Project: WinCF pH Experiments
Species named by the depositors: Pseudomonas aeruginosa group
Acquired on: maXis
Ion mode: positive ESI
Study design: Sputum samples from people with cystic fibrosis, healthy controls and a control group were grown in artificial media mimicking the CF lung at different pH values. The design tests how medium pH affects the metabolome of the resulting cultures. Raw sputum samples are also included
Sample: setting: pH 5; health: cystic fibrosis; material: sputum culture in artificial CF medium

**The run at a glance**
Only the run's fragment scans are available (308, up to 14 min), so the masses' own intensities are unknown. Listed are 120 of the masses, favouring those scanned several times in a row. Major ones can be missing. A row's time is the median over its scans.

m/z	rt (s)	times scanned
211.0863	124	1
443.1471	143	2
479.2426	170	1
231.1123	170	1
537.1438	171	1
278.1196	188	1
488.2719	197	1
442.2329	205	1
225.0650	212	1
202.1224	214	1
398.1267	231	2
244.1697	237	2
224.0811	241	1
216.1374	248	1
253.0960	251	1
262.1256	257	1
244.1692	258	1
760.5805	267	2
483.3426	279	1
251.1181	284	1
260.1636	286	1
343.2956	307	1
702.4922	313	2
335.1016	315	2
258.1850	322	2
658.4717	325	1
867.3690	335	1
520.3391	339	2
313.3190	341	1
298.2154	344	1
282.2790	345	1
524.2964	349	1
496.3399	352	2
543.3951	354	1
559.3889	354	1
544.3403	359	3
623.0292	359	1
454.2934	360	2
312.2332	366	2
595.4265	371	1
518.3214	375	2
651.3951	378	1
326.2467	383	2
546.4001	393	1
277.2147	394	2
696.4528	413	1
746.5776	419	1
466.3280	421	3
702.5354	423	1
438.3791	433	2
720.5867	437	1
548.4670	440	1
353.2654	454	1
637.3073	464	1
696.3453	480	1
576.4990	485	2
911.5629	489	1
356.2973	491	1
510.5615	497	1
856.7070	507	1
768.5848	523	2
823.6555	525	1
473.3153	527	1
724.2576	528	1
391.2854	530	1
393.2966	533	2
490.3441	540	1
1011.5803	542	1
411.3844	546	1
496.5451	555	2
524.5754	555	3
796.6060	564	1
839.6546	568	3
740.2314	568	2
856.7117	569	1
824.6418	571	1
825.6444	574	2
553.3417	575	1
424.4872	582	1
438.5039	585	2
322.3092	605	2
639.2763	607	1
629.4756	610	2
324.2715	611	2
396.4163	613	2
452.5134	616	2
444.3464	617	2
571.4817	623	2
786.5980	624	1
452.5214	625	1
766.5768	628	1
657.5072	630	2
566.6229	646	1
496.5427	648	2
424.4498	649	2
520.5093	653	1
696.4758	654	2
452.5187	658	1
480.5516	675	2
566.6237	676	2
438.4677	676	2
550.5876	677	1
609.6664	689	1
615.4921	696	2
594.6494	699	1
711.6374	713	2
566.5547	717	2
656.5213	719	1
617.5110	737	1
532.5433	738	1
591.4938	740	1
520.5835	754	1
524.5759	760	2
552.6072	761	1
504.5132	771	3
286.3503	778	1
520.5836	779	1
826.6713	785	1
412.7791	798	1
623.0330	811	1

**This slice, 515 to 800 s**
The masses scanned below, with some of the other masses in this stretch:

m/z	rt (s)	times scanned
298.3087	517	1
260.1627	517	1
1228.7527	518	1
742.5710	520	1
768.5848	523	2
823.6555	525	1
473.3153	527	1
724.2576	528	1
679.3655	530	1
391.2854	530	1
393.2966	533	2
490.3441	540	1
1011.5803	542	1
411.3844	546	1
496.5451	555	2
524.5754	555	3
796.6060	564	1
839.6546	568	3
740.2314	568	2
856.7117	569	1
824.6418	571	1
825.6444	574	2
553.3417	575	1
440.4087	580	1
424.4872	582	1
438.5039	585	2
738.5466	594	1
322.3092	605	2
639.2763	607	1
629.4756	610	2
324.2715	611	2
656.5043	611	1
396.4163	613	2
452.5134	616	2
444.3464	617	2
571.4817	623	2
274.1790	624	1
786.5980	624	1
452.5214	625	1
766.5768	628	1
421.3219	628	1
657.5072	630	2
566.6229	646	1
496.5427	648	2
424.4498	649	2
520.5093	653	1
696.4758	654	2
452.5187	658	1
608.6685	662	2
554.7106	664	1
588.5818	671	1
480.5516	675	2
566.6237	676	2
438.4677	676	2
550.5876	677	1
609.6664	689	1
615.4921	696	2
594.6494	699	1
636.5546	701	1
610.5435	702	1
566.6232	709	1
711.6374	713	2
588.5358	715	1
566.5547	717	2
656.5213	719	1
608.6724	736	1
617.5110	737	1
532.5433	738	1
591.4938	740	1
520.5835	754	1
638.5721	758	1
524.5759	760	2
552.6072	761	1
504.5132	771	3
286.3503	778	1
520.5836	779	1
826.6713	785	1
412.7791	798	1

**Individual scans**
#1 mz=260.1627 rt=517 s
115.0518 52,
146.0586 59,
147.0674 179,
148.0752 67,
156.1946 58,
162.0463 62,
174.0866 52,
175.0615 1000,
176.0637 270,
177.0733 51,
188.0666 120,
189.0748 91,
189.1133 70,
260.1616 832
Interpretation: No formula scored well. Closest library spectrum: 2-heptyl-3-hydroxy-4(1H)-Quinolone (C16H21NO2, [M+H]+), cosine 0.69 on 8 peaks; too weak to name it.

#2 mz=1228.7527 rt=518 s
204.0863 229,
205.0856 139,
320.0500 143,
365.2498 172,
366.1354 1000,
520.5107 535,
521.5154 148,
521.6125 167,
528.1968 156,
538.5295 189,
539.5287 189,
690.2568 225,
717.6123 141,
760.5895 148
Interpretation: Best ion formula, uncertain: C60H111N2O23+. What was isolated is the M+1 isotope of that ion. Estimated probability 0.73.

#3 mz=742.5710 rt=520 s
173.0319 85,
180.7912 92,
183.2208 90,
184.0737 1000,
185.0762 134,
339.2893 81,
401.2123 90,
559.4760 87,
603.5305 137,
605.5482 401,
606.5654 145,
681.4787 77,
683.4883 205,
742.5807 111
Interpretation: [M+H]+ of PC O-34:3, C42H80NO7P (rule-based lipid annotation).
Fragment ions: 184.0737 C5H15NO4P+; 339.2893 C21H39O3+; 603.5305 C39H71O4+; 605.5482 C39H73O4+; 742.5807 precursor

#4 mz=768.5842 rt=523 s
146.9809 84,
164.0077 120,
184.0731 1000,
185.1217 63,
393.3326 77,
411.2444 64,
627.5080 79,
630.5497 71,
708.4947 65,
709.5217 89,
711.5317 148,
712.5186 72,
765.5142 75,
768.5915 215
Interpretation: Best ion formula, uncertain: C44H83NO7P+. A better scan would help confirm this. Estimated probability 0.67.
Fragment ions: 184.0731 C5H15NO4P+; 627.5080 C37H72O5P+; 711.5317 C41H76O7P+ loss of C3H7N; 768.5915 precursor

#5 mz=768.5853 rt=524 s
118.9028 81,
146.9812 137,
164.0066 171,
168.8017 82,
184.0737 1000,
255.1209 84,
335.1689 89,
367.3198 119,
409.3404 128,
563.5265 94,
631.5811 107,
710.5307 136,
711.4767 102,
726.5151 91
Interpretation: Best ion formula, uncertain: C44H83NO7P+. A better scan would help confirm this. Estimated probability 0.70.
Fragment ions: 184.0737 C5H15NO4P+; 367.3198 C23H43O3+

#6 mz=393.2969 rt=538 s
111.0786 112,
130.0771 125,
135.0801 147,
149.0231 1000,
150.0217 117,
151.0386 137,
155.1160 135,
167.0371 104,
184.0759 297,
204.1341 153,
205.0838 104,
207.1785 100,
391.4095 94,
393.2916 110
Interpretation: Best ion formula, uncertain: C22H42NaO4+. A better scan would help confirm this.

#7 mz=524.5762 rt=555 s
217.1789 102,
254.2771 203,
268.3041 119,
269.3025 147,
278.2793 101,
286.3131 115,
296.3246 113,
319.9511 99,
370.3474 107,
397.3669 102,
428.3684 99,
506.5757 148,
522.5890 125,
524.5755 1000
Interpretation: Best ion formula, uncertain: C35H74NO+. Some main peaks are unassigned, so the spectrum may be mixed.

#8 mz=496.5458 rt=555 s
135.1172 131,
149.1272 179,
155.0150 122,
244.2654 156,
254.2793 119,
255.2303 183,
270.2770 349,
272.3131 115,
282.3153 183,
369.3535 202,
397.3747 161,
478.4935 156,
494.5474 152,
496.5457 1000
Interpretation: Best ion formula, uncertain: C33H70NO+. Some main peaks are unassigned, so the spectrum may be mixed.

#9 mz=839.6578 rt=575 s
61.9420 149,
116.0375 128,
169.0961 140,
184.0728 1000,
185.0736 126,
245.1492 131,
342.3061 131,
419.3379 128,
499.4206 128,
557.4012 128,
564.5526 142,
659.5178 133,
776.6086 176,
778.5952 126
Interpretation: A weak lead: PC O-40:5, C48H88NO7P, [M+NH4]+. A better scan would help confirm this. Estimated probability 0.68.
Fragment ions: 169.0961 C8H13N2O2+; 184.0728 C5H15NO4P+; 245.1492 C11H21N2O4+; 564.5526 C40H70N+; 776.6086 C47H85O6P+•; 778.5952 C45H83N2O6P+•

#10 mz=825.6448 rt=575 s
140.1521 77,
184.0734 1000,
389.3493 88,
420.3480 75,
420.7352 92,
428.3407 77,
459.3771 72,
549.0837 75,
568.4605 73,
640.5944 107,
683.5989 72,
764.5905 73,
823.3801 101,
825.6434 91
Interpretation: Best ion formula, uncertain: C47H90N2O7P+.
Fragment ions: 184.0734 C5H15NO4P+; 420.3480 C26H46NO3+; 764.5905 C45H83NO6P+ loss of C2H7NO; 825.6434 precursor

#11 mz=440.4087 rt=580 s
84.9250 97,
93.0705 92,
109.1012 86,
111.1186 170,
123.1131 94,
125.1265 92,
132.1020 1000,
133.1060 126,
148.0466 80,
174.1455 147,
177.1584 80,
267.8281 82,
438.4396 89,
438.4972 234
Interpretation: Ion formula C27H54NO3+; adduct and structure open. Estimated probability 0.92.
Fragment ions: 93.0705 C7H9+; 109.1012 C8H13+; 132.1020 C6H14NO2+

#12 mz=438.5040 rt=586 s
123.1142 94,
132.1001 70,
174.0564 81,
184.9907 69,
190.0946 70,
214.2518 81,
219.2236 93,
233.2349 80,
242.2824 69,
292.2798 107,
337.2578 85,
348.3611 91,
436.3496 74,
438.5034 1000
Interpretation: Best ion formula, uncertain: C30H64N+.

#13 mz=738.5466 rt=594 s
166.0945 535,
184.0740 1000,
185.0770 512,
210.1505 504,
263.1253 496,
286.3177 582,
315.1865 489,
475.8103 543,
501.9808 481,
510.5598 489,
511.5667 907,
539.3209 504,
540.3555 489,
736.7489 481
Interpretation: Level 3: PC O-34:5 | C42H76NO7P | [M+H]+.
Fragment ions: 184.0740 C5H15NO4P+; 510.5598 C34H72NO+; 540.3555 C30H53O6P+•

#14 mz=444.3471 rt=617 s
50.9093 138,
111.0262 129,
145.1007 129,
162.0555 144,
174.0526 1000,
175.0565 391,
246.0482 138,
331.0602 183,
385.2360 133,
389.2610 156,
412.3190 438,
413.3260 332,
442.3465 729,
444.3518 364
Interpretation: Best ion formula, uncertain: C28H46NO3+. Some main peaks are unassigned, so the spectrum may be mixed.

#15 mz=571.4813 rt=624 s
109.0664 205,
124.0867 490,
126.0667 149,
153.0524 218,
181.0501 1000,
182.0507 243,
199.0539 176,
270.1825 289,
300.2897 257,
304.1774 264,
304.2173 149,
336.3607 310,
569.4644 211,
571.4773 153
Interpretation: No formula scored well. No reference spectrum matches.

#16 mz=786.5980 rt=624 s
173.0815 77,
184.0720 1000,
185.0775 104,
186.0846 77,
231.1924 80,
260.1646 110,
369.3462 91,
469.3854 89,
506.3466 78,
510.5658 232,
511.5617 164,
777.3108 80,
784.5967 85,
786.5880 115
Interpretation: Best ion formula, uncertain: C44H85NO8P+. Estimated probability 0.75. Class: Glycerophospholipids.
Fragment ions: 173.0815 C8H13O4+; 184.0720 C5H15NO4P+; 260.1646 C16H22NO2+; 469.3854 C28H53O5+

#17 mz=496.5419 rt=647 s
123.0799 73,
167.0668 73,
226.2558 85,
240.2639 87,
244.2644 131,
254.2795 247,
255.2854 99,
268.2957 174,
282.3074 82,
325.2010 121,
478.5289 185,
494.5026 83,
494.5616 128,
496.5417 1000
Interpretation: Best ion formula, uncertain: C33H70NO+. A better scan would help confirm this.

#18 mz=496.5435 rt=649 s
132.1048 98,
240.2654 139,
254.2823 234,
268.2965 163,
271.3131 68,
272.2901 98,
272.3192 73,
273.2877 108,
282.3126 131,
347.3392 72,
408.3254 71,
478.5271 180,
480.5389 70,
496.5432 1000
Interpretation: Best ion formula, uncertain: C33H70NO+. A better scan would help confirm this.

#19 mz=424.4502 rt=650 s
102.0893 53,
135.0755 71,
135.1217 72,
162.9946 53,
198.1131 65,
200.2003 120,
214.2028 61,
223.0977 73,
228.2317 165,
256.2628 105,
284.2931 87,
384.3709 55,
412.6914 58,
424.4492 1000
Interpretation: Best ion formula, uncertain: C28H58NO+. A better scan would help confirm this.

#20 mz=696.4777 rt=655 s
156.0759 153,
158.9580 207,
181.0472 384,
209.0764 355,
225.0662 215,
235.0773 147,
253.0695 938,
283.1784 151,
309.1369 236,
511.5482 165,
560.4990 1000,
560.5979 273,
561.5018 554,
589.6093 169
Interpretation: Small ions: 156.0759 C6H10N3O2+. No formula scored well. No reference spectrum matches.

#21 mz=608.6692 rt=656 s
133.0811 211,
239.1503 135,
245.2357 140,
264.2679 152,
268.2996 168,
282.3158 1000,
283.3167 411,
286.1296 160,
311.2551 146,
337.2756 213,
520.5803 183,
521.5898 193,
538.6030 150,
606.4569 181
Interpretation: Best ion formula, uncertain: C41H86NO+. Some main peaks are unassigned, so the spectrum may be mixed.

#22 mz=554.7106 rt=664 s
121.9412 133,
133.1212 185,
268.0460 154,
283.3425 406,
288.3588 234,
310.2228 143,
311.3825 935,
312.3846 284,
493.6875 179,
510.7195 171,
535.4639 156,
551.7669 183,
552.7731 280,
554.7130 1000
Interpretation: Precursor loses CO2 to 510.7195. Small ions: 133.1212 C7H17O2+. No formula scored well. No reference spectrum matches.

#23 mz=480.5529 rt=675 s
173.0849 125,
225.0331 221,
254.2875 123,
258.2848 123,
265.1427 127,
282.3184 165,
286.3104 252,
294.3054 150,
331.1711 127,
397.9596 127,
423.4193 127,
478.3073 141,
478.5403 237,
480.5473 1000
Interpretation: Best ion formula, uncertain: C33H70N+. A better scan would help confirm this. Some main peaks are unassigned, so the spectrum may be mixed.

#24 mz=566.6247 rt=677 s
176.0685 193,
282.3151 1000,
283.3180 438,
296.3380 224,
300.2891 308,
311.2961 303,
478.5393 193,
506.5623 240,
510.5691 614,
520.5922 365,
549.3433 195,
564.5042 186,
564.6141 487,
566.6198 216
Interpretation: Best ion formula, uncertain: C38H80NO+. Some main peaks are unassigned, so the spectrum may be mixed.

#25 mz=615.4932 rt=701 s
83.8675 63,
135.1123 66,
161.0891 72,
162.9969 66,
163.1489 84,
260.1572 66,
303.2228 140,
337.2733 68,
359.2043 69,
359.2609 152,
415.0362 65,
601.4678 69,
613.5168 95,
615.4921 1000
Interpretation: Best ion formula, uncertain: C37H68NaO5+. Another ion of the same compound would help confirm this.

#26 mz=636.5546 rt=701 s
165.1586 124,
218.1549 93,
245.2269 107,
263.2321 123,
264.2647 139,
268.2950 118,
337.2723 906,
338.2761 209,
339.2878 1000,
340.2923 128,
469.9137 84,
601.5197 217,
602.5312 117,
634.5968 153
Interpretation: The fragments point to diacylglycerol: DG 18:1_18:2, C39H70O5, [M+NH4]+. Chain lengths come from the fragments; sn-positions and double-bond positions are open.
Fragment ions: 218.1549 C14H20NO+; 245.2269 C18H29+; 337.2723 C21H37O3+; 339.2878 C21H39O3+; 601.5197 C39H69O4+ loss of H2O + NH3

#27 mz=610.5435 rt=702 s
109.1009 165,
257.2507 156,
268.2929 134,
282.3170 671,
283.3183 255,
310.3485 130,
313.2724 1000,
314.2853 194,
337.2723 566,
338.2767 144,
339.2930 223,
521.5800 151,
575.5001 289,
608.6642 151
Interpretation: Best ion formula, uncertain: C37H72NO5+. Estimated probability 0.82. Class: Glycerolipids.
Fragment ions: 109.1009 C8H13+; 282.3170 C19H40N+; 310.3485 C21H44N+; 313.2724 C19H37O3+; 314.2853 C22H36N+; 337.2723 C21H37O3+; 575.5001 C37H67O4+ loss of H2O + NH3

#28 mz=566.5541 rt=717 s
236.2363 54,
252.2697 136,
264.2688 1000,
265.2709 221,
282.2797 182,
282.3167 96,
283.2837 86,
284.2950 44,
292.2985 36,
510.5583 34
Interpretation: A weak lead: Cer 36:1;O2, C36H71NO3, [M+H]+. Estimated probability 0.64.
Fragment ions: 236.2363 C16H30N+; 252.2697 C17H34N+; 264.2688 C18H34N+; 282.2797 C18H36NO+; 282.3167 C19H40N+; 284.2950 C18H38NO+

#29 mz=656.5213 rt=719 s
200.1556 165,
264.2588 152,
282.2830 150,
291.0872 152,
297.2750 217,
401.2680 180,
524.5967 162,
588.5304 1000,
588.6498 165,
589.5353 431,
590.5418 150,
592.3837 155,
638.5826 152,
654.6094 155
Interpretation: No formula scored well. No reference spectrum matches.

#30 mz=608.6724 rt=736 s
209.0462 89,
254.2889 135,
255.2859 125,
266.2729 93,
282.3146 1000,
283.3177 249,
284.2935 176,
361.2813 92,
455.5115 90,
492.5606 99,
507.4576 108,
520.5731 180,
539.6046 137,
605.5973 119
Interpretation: Best ion formula, uncertain: C41H86NO+. A better scan would help confirm this. Estimated probability 0.77.
Fragment ions: 282.3146 C19H40N+; 284.2935 C18H38NO+

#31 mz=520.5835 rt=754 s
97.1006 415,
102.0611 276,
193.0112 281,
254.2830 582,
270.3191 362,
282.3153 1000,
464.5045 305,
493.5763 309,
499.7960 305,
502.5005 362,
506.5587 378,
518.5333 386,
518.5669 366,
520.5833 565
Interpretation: Small ions: 97.1006 C7H13+. Candidate ion formulas, none certain: C36H74N+ 0.41. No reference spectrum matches.

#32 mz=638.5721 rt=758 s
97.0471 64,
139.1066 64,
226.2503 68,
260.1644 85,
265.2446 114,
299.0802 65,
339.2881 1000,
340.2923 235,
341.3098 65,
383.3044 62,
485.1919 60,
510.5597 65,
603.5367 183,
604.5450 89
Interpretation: The fragments point to diacylglycerol: DG 18:1_18:1, C39H72O5, [M+NH4]+.
Fragment ions: 260.1644 C16H22NO2+; 339.2881 C21H39O3+; 510.5597 C34H72NO+; 603.5367 C39H71O4+ loss of H2O + NH3

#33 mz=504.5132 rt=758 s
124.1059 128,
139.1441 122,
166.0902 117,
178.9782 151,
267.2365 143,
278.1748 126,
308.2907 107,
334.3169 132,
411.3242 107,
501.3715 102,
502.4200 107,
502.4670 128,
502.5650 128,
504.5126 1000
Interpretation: Best ion formula, uncertain: C32H67NNaO+. Another ion of the same compound would help confirm this.

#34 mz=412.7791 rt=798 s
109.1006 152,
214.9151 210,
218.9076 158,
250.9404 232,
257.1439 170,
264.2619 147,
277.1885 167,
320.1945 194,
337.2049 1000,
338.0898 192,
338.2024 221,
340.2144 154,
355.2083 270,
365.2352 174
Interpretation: Small ions: 109.1006 C8H13+. No formula scored well. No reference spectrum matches.

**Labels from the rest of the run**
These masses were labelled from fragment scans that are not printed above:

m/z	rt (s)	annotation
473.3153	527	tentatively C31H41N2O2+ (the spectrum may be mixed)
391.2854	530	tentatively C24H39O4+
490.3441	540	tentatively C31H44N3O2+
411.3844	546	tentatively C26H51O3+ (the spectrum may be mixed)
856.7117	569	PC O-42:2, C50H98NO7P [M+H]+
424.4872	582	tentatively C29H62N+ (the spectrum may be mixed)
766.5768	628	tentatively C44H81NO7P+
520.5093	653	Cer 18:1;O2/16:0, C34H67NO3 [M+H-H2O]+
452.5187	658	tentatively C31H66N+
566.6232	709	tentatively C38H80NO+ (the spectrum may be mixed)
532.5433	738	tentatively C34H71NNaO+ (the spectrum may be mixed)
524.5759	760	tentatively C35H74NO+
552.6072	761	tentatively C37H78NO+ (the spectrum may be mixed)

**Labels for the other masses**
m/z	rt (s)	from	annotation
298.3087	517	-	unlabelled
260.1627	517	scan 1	unlabelled
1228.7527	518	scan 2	perhaps an isotope peak of C60H111N2O23+
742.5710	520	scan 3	PC O-34:3, C42H80NO7P [M+H]+
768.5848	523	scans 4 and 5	tentatively C44H83NO7P+
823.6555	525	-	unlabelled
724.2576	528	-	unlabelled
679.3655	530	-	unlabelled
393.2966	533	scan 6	tentatively C22H42NaO4+
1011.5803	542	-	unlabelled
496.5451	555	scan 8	tentatively C33H70NO+ (the spectrum may be mixed)
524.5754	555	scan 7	tentatively C35H74NO+ (the spectrum may be mixed)
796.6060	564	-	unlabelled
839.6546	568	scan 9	tentatively PC O-40:5, C48H88NO7P [M+NH4]+
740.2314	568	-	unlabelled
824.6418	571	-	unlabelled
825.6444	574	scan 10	tentatively C47H90N2O7P+
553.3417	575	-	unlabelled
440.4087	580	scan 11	C27H54NO3+
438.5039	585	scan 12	tentatively C30H64N+
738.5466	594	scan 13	PC O-34:5, C42H76NO7P [M+H]+
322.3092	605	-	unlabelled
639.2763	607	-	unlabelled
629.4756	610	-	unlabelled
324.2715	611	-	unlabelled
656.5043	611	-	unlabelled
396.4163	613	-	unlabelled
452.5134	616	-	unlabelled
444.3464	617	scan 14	tentatively C28H46NO3+ (the spectrum may be mixed)
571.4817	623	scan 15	unlabelled
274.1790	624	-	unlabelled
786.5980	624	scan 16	tentatively C44H85NO8P+
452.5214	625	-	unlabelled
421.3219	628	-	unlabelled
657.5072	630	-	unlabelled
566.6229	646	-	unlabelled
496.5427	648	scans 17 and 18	tentatively C33H70NO+
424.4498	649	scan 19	tentatively C28H58NO+
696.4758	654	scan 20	unlabelled
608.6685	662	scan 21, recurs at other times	tentatively C41H86NO+ (the spectrum may be mixed) (perhaps background, or a peak's tail)
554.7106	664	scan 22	unlabelled
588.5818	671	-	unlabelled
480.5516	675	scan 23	tentatively C33H70N+ (the spectrum may be mixed)
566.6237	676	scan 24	tentatively C38H80NO+ (the spectrum may be mixed)
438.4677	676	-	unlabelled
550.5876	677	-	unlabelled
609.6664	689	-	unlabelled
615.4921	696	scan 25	tentatively C37H68NaO5+
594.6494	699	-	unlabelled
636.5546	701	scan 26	DG 18:1_18:2, C39H70O5 [M+NH4]+
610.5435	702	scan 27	tentatively C37H72NO5+
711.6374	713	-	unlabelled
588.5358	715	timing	probably [M+Na]+ of the molecule that gives 566.5547 (tentatively Cer 36:1;O2)
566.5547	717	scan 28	tentatively Cer 36:1;O2, C36H71NO3 [M+H]+
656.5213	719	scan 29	unlabelled
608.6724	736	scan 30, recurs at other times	tentatively C41H86NO+ (perhaps background, or a peak's tail)
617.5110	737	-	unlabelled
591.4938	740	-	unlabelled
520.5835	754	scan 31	unlabelled
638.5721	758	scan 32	DG 18:1_18:1, C39H72O5 [M+NH4]+
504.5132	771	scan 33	tentatively C32H67NNaO+
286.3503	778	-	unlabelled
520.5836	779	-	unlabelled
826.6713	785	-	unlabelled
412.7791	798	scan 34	unlabelled

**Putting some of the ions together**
- At 717 s, 2 masses probably come from one molecule, tentatively Cer 36:1;O2 (C36H71NO3): 566.5547 [M+H]+ and 588.5358 [M+Na]+.